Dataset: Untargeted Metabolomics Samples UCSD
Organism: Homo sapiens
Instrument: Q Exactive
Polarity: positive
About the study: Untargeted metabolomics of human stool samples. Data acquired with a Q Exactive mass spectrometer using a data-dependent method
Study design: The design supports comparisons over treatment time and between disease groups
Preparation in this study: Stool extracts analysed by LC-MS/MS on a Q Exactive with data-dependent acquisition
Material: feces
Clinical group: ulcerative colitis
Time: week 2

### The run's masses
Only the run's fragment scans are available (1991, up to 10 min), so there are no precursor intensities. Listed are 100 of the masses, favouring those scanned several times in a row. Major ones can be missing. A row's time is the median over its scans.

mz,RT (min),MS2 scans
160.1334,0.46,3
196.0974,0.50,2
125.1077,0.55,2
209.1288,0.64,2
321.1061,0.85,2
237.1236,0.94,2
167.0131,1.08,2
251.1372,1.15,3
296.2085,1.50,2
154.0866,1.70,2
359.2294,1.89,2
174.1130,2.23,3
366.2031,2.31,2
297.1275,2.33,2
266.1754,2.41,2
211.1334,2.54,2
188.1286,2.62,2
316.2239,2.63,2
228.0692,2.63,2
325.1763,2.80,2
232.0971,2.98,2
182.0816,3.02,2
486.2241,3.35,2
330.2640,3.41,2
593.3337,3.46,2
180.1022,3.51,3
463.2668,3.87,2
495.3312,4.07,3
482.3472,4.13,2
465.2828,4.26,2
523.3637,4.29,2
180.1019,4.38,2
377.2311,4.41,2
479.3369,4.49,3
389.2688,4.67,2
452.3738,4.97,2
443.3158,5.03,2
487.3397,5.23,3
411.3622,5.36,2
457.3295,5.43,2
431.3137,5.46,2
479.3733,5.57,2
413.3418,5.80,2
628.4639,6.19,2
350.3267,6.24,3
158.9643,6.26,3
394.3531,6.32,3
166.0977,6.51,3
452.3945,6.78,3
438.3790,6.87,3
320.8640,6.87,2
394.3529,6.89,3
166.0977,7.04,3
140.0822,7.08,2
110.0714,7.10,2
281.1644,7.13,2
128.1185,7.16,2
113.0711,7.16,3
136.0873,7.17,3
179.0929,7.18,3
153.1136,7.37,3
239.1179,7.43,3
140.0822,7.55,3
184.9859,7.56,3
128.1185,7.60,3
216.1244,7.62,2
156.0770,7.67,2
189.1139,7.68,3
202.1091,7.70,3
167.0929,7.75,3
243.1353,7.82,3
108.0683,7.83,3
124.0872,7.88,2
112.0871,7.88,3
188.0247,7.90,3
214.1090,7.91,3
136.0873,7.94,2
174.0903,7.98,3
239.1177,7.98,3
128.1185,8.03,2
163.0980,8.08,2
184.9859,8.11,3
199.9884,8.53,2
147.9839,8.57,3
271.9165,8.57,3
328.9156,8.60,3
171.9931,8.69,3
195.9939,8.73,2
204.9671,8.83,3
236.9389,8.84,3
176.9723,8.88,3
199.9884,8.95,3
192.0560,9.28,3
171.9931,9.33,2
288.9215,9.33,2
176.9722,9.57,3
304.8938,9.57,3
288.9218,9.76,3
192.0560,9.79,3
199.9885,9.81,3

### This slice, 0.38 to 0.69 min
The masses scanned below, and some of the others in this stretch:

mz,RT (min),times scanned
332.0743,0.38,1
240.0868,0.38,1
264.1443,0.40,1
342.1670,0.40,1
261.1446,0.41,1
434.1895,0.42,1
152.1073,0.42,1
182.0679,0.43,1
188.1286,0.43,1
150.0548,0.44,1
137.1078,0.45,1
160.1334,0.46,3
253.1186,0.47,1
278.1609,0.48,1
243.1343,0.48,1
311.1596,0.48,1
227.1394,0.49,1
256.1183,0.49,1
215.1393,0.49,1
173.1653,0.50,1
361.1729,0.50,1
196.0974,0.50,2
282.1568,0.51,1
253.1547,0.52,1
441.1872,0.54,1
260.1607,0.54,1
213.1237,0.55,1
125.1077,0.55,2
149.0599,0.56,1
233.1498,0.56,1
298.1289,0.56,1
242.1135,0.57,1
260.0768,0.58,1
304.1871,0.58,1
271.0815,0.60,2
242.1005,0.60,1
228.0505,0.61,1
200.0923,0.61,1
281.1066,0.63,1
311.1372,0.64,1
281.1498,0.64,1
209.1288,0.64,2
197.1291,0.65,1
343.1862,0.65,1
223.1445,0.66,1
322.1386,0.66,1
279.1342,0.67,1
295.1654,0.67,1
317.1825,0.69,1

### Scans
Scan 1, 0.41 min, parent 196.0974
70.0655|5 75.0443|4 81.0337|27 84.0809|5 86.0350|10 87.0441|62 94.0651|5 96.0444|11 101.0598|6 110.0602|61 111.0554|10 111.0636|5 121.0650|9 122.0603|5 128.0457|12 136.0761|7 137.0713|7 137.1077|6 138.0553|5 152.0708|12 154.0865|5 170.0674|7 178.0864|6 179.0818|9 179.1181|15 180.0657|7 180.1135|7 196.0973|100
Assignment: Composition C10H14NO3+; not identified further.
Fragment ions: 196.0973 C10H14NO3+ precursor; 180.0657 C9H10NO3+; 178.0864 C10H12NO2+; 154.0865 C8H12NO2+; 152.0708 C8H10NO2+; 138.0553 C7H8NO2+; 136.0761 C8H10NO+; 122.0603 C7H8NO+; 121.0650 C8H9O+; 110.0602 C6H8NO+; 101.0598 C5H9O2+; 96.0444 C5H6NO+; 94.0651 C6H8N+; 87.0441 C4H7O2+; 84.0809 C5H10N+; 81.0337 C5H5O+; 75.0443 C3H7O2+; 70.0655 C4H8N+
Structure candidates, most likely first: 1-(furan-2-ylmethyl)pyrrolidine-2-carboxylic acid, O=C(O)C1CCCN1Cc1ccco1 as [M+H]+: 0.24; Difurfuryl ether, c1coc(COCc2ccco2)c1 as [M+NH4]+: 0.07; none of these: 0.69

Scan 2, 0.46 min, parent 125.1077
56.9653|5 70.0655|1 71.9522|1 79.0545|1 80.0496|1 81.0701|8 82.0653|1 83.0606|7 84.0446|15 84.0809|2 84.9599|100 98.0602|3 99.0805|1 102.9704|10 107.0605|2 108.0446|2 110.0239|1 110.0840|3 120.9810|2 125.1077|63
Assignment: Tentative composition C7H13N2+. Some main peaks are unassigned, so the spectrum may be mixed.

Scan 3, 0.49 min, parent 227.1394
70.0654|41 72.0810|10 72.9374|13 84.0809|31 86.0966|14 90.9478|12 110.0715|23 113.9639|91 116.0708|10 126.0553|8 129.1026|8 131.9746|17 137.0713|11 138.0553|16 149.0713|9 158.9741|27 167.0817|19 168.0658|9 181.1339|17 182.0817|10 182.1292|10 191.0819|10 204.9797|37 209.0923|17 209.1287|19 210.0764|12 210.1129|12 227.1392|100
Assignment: Tentative composition C11H19N2O3+.

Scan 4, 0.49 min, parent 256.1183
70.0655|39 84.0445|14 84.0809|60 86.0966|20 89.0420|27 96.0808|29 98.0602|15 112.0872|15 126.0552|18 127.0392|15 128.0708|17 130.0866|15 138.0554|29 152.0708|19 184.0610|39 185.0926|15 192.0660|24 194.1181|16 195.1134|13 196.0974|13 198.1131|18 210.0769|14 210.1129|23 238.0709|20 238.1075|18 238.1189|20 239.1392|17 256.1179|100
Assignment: Likely formula C12H17NO5 ([M+H]+, ion C12H18NO5+).
Fragment ions: 256.1179 C12H18NO5+ precursor; 238.1075 C12H16NO4+; 210.1129 C11H16NO3+; 210.0769 C10H12NO4+; 198.1131 C10H16NO3+; 196.0974 C10H14NO3+; 194.1181 C11H16NO2+; 192.0660 C10H10NO3+; 184.0610 C8H10NO4+; 152.0708 C8H10NO2+; 138.0554 C7H8NO2+; 130.0866 C6H12NO2+; 128.0708 C6H10NO2+; 127.0392 C6H7O3+; 126.0552 C6H8NO2+; 98.0602 C5H8NO+; 96.0808 C6H10N+; 86.0966 C5H12N+; 84.0809 C5H10N+; 84.0445 C4H6NO+; 70.0655 C4H8N+
Structure candidates for C12H17NO5 [M+H]+, most likely first: 2-(hexa-2,4-dienoylamino)hexanedioic acid, CC=CC=CC(=O)NC(CCCC(=O)O)C(=O)O: 0.05; Rubrobramide, CC(C)CC12NC(=O)C3(O)C(=O)CC(C)(OC13)O2: 0.05; none of these: 0.90

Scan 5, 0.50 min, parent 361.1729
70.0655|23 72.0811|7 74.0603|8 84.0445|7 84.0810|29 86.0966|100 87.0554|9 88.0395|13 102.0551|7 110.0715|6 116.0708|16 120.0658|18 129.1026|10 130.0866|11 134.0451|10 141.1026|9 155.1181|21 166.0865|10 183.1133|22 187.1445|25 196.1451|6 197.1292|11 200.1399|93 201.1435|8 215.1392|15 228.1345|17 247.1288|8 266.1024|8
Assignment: Likely formula C14H24N4O7 ([M+H]+, ion C14H25N4O7+).
Fragment ions: 266.1024 C13H16NO5+; 247.1288 C10H19N2O5+; 228.1345 C10H18N3O3+; 215.1392 C10H19N2O3+; 200.1399 C9H18N3O2+; 197.1292 C10H17N2O2+; 196.1451 C10H18N3O+; 187.1445 C9H19N2O2+; 183.1133 C9H15N2O2+; 166.0865 C9H12NO2+; 155.1181 C8H15N2O+; 141.1026 C7H13N2O+; 134.0451 C4H8NO4+; 130.0866 C6H12NO2+; 129.1026 C6H13N2O+; 120.0658 C4H10NO3+; 116.0708 C5H10NO2+; 110.0715 C5H8N3+; 102.0551 C4H8NO2+; 88.0395 C3H6NO2+; 87.0554 C3H7N2O+; 86.0966 C5H12N+; 84.0810 C5H10N+; 84.0445 C4H6NO+; 74.0603 C3H8NO+; 72.0811 C4H10N+; 70.0655 C4H8N+

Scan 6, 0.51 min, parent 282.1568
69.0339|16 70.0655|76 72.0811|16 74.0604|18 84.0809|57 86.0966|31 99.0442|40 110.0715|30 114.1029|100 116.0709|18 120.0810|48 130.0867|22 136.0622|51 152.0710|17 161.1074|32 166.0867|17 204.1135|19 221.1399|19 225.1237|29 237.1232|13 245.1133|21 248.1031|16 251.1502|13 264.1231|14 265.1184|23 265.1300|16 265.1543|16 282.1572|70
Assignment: Tentative composition C12H20N5O3+.
Fragment ions: 282.1572 C12H20N5O3+ precursor; 265.1543 C12H19N5O2+•; 265.1300 C12H17N4O3+; 264.1231 C12H16N4O3+•; 225.1237 C11H17N2O3+; 204.1135 C11H14N3O+; 166.0867 C9H12NO2+; 161.1074 C10H13N2+; 152.0710 C8H10NO2+; 136.0622 C5H6N5+; 130.0867 C6H12NO2+; 120.0810 C8H10N+; 116.0709 C5H10NO2+; 114.1029 C5H12N3+; 110.0715 C5H8N3+; 99.0442 C5H7O2+; 86.0966 C5H12N+; 84.0809 C5H10N+; 74.0604 C3H8NO+; 72.0811 C4H10N+; 70.0655 C4H8N+; 69.0339 C4H5O+

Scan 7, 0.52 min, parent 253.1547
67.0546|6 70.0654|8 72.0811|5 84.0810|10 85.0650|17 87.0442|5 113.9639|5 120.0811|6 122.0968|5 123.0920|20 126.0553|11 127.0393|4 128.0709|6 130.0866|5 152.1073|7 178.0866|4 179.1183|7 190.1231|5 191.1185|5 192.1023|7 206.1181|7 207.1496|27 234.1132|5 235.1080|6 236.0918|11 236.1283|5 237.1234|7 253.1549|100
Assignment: Tentative composition C13H21N2O3+.
Fragment ions: 253.1549 C13H21N2O3+ precursor; 237.1234 C12H17N2O3+; 236.1283 C13H18NO3+; 207.1496 C12H19N2O+; 206.1181 C12H16NO2+; 192.1023 C11H14NO2+; 191.1185 C11H15N2O+; 190.1231 C12H16NO+; 179.1183 C10H15N2O+; 178.0866 C10H12NO2+; 152.1073 C9H14NO+; 130.0866 C6H12NO2+; 128.0709 C6H10NO2+; 127.0393 C6H7O3+; 126.0553 C6H8NO2+; 123.0920 C7H11N2+; 122.0968 C8H12N+; 120.0811 C8H10N+; 87.0442 C4H7O2+; 85.0650 C5H9O+; 84.0810 C5H10N+; 72.0811 C4H10N+; 70.0654 C4H8N+; 67.0546 C5H7+

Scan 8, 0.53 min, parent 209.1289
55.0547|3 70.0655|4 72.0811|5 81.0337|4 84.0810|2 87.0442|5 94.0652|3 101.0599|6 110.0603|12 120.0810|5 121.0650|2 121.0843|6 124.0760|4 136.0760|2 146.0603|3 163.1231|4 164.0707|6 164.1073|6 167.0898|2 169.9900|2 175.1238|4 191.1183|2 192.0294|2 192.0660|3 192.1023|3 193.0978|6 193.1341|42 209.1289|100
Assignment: Composition C11H17N2O2+; not identified further.
Fragment ions: 209.1289 C11H17N2O2+ precursor; 193.0978 C10H13N2O2+; 192.1023 C11H14NO2+; 191.1183 C11H15N2O+; 164.1073 C10H14NO+; 164.0707 C9H10NO2+; 163.1231 C10H15N2+; 146.0603 C9H8NO+; 136.0760 C8H10NO+; 124.0760 C7H10NO+; 121.0650 C8H9O+; 120.0810 C8H10N+; 110.0603 C6H8NO+; 101.0599 C5H9O2+; 94.0652 C6H8N+; 87.0442 C4H7O2+; 84.0810 C5H10N+; 81.0337 C5H5O+; 72.0811 C4H10N+; 70.0655 C4H8N+; 55.0547 C4H7+

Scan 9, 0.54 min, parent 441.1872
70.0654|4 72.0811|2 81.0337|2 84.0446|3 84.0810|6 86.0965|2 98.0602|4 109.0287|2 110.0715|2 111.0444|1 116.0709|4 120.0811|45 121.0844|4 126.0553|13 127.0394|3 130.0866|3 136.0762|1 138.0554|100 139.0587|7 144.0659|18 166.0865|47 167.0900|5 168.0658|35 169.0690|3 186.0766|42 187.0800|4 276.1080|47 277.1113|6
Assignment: Likely formula C20H28N2O9 ([M+H]+, ion C20H29N2O9+).
Fragment ions: 276.1080 C11H18NO7+; 186.0766 C8H12NO4+; 168.0658 C8H10NO3+; 166.0865 C9H12NO2+; 144.0659 C6H10NO3+; 138.0554 C7H8NO2+; 126.0553 C6H8NO2+; 120.0811 C8H10N+; 98.0602 C5H8NO+; 84.0810 C5H10N+; 70.0654 C4H8N+

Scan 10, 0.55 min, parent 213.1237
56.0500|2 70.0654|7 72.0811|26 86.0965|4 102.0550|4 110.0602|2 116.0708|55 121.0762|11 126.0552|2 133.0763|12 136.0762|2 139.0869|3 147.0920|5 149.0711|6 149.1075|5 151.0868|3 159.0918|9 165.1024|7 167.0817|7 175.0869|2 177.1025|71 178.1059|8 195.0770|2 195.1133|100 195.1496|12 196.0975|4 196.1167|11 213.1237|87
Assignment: Composition C10H17N2O3+; not identified further.
Fragment ions: 213.1237 C10H17N2O3+ precursor; 195.1133 C10H15N2O2+; 177.1025 C10H13N2O+; 167.0817 C8H11N2O2+; 165.1024 C9H13N2O+; 159.0918 C10H11N2+; 149.1075 C9H13N2+; 149.0711 C8H9N2O+; 147.0920 C9H11N2+; 133.0763 C8H9N2+; 121.0762 C7H9N2+; 116.0708 C5H10NO2+; 86.0965 C5H12N+; 72.0811 C4H10N+; 70.0654 C4H8N+

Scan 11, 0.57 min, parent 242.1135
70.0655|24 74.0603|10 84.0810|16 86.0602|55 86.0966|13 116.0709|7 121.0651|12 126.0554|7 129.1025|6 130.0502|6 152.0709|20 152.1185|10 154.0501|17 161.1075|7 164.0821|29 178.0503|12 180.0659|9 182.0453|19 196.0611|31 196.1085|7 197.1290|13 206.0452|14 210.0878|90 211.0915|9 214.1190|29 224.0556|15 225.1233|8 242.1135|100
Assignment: Likely formula C10H15N3O4 ([M+H]+, ion C10H16N3O4+).
Fragment ions: 242.1135 C10H16N3O4+ precursor; 214.1190 C9H16N3O3+; 210.0878 C9H12N3O3+; 196.1085 C9H14N3O2+; 196.0611 C9H10NO4+; 182.0453 C8H8NO4+; 180.0659 C9H10NO3+; 178.0503 C9H8NO3+; 164.0821 C8H10N3O+; 154.0501 C7H8NO3+; 152.1185 C8H14N3+; 152.0709 C8H10NO2+; 130.0502 C5H8NO3+; 129.1025 C6H13N2O+; 126.0554 C6H8NO2+; 121.0651 C8H9O+; 116.0709 C5H10NO2+; 86.0966 C5H12N+; 86.0602 C4H8NO+; 84.0810 C5H10N+; 74.0603 C3H8NO+; 70.0655 C4H8N+

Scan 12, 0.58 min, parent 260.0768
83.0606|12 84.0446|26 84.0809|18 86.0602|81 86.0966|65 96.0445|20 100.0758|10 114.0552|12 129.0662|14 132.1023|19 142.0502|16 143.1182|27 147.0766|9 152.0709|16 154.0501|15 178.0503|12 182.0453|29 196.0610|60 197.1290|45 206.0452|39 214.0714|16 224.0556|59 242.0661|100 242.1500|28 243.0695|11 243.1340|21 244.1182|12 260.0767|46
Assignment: Level 4: C10H13NO7 | [M+H]+.
Fragment ions: 260.0767 C10H14NO7+ precursor; 242.0661 C10H12NO6+; 224.0556 C10H10NO5+; 214.0714 C9H12NO5+; 206.0452 C10H8NO4+; 196.0610 C9H10NO4+; 182.0453 C8H8NO4+; 178.0503 C9H8NO3+; 154.0501 C7H8NO3+; 152.0709 C8H10NO2+; 142.0502 C6H8NO3+; 114.0552 C5H8NO2+; 100.0758 C5H10NO+; 96.0445 C5H6NO+; 86.0602 C4H8NO+; 84.0809 C5H10N+; 84.0446 C4H6NO+

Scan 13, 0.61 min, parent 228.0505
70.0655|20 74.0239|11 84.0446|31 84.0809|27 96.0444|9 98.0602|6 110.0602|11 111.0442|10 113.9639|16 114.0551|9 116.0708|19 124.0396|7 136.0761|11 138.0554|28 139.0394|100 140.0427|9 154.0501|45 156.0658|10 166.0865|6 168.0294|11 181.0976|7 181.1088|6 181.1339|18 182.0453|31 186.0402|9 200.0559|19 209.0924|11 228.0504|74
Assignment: Likely formula C9H9NO6 ([M+H]+, ion C9H10NO6+).
Fragment ions: 228.0504 C9H10NO6+ precursor; 200.0559 C8H10NO5+; 186.0402 C7H8NO5+; 182.0453 C8H8NO4+; 168.0294 C7H6NO4+; 156.0658 C7H10NO3+; 154.0501 C7H8NO3+; 139.0394 C7H7O3+; 138.0554 C7H8NO2+; 124.0396 C6H6NO2+; 114.0551 C5H8NO2+; 111.0442 C6H7O2+; 110.0602 C6H8NO+; 98.0602 C5H8NO+; 96.0444 C5H6NO+; 84.0446 C4H6NO+; 74.0239 C2H4NO2+

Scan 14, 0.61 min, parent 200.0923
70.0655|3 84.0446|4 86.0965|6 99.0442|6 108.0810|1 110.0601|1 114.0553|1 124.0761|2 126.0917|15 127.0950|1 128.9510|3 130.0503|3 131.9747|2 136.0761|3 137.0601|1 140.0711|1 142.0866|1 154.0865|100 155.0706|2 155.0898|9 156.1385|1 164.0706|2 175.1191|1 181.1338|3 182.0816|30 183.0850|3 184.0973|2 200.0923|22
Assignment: Tentative composition C9H14NO4+.
Fragment ions: 200.0923 C9H14NO4+ precursor; 182.0816 C9H12NO3+; 154.0865 C8H12NO2+; 126.0917 C7H12NO+; 99.0442 C5H7O2+; 86.0965 C5H12N+

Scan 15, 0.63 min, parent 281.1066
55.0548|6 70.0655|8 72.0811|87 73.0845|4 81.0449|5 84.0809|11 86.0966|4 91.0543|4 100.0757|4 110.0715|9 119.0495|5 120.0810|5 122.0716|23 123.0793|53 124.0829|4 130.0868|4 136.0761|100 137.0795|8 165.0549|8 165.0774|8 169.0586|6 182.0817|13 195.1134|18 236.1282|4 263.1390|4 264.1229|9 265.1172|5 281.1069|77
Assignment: By mass alone: 136.0761 C8H10NO+, 122.0716 C6H8N3+, 110.0715 C5H8N3+, 84.0809 C5H10N+, 72.0811 C4H10N+, 70.0655 C4H8N+, 55.0548 C4H7+. Often a marker: 136.0761 (tyrosine immonium); isomers are possible. Ranked ion formulas (unconfirmed): C12H17N4O2S+ 0.31. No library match.

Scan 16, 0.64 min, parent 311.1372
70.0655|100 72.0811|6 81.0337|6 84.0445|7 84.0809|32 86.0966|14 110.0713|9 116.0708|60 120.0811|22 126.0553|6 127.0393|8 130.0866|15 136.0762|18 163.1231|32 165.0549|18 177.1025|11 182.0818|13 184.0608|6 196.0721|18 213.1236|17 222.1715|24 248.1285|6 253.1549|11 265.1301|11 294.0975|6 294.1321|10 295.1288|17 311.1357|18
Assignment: By mass alone: 163.1231 C10H15N2+, 136.0762 C8H10NO+, 130.0866 C6H12NO2+, 127.0393 C6H7O3+, 126.0553 C6H8NO2+, 120.0811 C8H10N+, 116.0708 C5H10NO2+, 110.0713 C5H8N3+, 86.0966 C5H12N+, 84.0809 C5H10N+, 84.0445 C4H6NO+, 81.0337 C5H5O+, 72.0811 C4H10N+, 70.0655 C4H8N+. Often a marker: 136.0762 (tyrosine immonium), 120.0811 (phenylalanine immonium), 84.0809 (lysine or pipecolate immonium); isomers are possible. Formula: undetermined. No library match.

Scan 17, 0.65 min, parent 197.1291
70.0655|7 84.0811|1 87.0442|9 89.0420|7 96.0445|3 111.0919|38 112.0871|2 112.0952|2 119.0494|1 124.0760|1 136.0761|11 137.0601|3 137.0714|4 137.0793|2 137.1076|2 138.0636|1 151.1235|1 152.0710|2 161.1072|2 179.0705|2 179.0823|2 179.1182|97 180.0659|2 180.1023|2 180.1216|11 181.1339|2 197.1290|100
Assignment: Tentative composition C10H17N2O2+.
Fragment ions: 197.1290 C10H17N2O2+ precursor; 179.1182 C10H15N2O+; 137.0714 C7H9N2O+; 136.0761 C8H10NO+; 111.0919 C6H11N2+; 87.0442 C4H7O2+; 70.0655 C4H8N+

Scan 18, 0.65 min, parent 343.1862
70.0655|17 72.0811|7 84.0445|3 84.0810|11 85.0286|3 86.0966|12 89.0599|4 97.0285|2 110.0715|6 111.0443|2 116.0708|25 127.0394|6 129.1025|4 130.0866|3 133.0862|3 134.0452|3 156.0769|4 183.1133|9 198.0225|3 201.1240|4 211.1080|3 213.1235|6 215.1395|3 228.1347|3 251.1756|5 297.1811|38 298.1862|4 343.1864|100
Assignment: Tentative composition C16H27N2O6+.
Fragment ions: 343.1864 C16H27N2O6+ precursor; 297.1811 C15H25N2O4+; 251.1756 C14H23N2O2+; 215.1395 C10H19N2O3+; 213.1235 C10H17N2O3+; 211.1080 C10H15N2O3+; 201.1240 C9H17N2O3+; 183.1133 C9H15N2O2+; 134.0452 C4H8NO4+; 133.0862 C6H13O3+; 130.0866 C6H12NO2+; 129.1025 C6H13N2O+; 127.0394 C6H7O3+; 116.0708 C5H10NO2+; 111.0443 C6H7O2+; 97.0285 C5H5O2+; 89.0599 C4H9O2+; 86.0966 C5H12N+; 85.0286 C4H5O2+; 84.0810 C5H10N+; 84.0445 C4H6NO+; 72.0811 C4H10N+; 70.0655 C4H8N+

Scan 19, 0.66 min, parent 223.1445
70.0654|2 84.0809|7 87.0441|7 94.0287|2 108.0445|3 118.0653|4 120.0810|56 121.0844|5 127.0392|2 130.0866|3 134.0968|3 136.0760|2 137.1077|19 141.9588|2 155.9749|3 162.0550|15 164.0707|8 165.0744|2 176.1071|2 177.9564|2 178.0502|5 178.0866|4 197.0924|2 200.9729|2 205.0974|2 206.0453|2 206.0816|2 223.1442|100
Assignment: Composition C12H19N2O2+; not identified further.
Fragment ions: 223.1442 C12H19N2O2+ precursor; 178.0866 C10H12NO2+; 164.0707 C9H10NO2+; 137.1077 C8H13N2+; 134.0968 C9H12N+; 130.0866 C6H12NO2+; 120.0810 C8H10N+; 118.0653 C8H8N+; 108.0445 C6H6NO+; 87.0441 C4H7O2+; 84.0809 C5H10N+

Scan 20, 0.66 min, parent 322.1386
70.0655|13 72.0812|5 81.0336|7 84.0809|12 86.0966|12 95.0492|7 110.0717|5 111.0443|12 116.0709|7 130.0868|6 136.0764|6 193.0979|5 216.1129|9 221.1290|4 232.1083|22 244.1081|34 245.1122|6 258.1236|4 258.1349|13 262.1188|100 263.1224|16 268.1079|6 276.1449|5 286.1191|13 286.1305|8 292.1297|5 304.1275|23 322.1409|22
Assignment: Likely formula C15H19N3O5 ([M+H]+, ion C15H20N3O5+).
Fragment ions: 322.1409 C15H20N3O5+ precursor; 292.1297 C14H18N3O4+; 286.1191 C15H16N3O3+; 268.1079 C15H14N3O2+; 262.1188 C13H16N3O3+; 258.1236 C14H16N3O2+; 244.1081 C13H14N3O2+; 232.1083 C12H14N3O2+; 221.1290 C12H17N2O2+; 216.1129 C12H14N3O+; 193.0979 C10H13N2O2+; 136.0764 C8H10NO+; 130.0868 C6H12NO2+; 116.0709 C5H10NO2+; 111.0443 C6H7O2+; 110.0717 C5H8N3+; 95.0492 C6H7O+; 86.0966 C5H12N+; 84.0809 C5H10N+; 81.0336 C5H5O+; 72.0812 C4H10N+; 70.0655 C4H8N+

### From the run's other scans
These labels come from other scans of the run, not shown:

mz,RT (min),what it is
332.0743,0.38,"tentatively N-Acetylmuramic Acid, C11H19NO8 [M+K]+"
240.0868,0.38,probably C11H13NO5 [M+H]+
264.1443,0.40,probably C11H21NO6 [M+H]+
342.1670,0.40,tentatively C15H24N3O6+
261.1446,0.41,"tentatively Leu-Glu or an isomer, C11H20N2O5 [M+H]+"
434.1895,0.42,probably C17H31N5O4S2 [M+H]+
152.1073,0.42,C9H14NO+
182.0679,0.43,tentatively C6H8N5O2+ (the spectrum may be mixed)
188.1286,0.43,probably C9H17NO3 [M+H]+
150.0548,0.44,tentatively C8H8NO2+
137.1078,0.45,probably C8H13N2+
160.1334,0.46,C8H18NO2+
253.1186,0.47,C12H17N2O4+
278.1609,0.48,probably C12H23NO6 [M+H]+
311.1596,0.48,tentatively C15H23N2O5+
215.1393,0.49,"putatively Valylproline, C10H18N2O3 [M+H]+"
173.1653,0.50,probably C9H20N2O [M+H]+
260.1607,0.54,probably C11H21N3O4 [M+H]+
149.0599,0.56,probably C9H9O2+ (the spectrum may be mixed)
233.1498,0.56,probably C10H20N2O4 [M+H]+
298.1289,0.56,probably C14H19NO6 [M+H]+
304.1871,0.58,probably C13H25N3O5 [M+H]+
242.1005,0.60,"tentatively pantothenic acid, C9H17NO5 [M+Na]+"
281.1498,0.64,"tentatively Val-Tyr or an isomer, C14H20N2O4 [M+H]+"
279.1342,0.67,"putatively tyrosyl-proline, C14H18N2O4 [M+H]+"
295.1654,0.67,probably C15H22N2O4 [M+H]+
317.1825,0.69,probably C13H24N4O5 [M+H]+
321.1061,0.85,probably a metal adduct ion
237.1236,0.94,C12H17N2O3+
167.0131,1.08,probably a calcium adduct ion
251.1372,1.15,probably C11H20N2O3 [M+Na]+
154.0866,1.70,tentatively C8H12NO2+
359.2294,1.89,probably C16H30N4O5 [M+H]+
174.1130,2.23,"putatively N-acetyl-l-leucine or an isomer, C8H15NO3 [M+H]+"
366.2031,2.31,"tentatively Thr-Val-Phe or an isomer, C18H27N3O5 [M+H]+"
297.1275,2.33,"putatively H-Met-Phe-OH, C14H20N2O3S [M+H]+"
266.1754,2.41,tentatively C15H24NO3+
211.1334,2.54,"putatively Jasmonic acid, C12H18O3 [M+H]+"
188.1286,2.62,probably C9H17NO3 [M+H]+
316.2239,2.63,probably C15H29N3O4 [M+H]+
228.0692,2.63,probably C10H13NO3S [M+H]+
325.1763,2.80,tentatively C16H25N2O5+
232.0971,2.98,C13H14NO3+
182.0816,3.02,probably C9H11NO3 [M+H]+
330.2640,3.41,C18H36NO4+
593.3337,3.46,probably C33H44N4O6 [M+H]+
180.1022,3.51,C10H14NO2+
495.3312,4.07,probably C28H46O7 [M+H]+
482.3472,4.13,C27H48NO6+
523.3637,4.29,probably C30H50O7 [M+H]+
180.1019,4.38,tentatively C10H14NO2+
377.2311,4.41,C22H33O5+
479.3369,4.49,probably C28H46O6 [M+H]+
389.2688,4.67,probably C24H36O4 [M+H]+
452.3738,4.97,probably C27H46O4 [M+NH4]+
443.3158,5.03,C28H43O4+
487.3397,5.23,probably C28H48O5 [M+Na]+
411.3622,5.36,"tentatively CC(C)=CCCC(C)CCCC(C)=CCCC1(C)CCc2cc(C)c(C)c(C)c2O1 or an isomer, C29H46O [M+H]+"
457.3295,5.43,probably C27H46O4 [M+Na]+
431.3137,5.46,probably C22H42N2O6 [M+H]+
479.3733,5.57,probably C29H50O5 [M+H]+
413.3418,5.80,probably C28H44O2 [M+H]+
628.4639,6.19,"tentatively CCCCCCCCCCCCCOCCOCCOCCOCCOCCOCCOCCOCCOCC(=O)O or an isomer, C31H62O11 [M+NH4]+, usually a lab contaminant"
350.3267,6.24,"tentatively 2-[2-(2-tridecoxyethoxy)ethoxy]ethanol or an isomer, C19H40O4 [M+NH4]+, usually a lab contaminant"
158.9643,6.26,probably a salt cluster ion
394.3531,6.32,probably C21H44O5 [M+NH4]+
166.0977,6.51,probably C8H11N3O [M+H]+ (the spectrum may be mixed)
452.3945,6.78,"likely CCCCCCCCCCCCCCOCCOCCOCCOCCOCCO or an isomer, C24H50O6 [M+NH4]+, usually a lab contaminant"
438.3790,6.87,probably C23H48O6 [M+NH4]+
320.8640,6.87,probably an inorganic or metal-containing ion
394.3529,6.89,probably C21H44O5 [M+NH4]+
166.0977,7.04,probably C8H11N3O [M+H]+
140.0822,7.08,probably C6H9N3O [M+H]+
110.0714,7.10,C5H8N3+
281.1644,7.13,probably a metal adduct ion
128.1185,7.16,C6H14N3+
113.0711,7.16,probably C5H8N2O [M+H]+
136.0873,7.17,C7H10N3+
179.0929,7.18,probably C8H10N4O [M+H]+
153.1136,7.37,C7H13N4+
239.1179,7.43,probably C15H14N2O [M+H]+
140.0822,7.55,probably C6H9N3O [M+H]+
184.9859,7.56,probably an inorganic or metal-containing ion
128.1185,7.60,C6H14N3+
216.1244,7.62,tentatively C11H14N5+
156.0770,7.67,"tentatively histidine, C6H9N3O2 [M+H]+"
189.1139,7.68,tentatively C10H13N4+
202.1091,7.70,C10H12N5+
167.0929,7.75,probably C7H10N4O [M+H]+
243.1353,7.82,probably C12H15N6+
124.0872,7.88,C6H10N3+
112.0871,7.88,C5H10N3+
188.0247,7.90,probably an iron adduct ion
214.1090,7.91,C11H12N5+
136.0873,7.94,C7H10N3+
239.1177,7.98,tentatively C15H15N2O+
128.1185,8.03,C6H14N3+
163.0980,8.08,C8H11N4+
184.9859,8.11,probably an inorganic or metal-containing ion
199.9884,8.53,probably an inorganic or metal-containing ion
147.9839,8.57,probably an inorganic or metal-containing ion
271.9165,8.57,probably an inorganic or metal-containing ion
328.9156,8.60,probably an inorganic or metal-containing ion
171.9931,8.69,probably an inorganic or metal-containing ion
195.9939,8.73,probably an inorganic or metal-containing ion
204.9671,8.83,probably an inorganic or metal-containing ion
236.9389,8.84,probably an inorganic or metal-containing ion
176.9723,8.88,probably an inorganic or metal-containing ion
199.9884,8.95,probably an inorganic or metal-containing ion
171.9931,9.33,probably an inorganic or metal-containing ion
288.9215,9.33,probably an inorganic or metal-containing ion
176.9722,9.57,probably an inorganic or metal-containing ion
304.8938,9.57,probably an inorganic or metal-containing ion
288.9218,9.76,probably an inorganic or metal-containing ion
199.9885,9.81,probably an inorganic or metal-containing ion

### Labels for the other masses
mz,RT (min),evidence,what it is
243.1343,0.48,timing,probably [M+H-NH3]+ of the molecule that gives 260.1607 (C11H21N3O4)
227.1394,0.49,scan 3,tentatively C11H19N2O3+
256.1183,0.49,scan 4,probably C12H17NO5 [M+H]+
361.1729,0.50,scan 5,probably C14H24N4O7 [M+H]+
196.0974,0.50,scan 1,C10H14NO3+
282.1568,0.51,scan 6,tentatively C12H20N5O3+
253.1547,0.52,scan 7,tentatively C13H21N2O3+
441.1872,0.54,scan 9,probably C20H28N2O9 [M+H]+
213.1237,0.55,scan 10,C10H17N2O3+
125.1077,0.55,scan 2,tentatively C7H13N2+ (the spectrum may be mixed)
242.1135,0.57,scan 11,probably C10H15N3O4 [M+H]+
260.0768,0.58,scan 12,probably C10H13NO7 [M+H]+
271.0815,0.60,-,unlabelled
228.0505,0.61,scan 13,probably C9H9NO6 [M+H]+
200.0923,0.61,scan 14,tentatively C9H14NO4+
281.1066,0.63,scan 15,unlabelled
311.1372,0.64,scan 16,unlabelled
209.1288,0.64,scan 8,C11H17N2O2+
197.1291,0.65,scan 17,tentatively C10H17N2O2+
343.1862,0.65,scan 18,tentatively C16H27N2O6+
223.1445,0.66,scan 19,C12H19N2O2+
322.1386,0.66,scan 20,probably C15H19N3O5 [M+H]+
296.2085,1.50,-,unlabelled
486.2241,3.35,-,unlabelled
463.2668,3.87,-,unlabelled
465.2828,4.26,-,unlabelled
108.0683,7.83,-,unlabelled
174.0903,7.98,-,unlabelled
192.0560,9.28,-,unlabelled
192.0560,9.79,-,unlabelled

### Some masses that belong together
- At 0.54 min, 2 masses probably come from one molecule, C11H21N3O4: 260.1607 [M+H]+ and 243.1343 [M+H-NH3]+.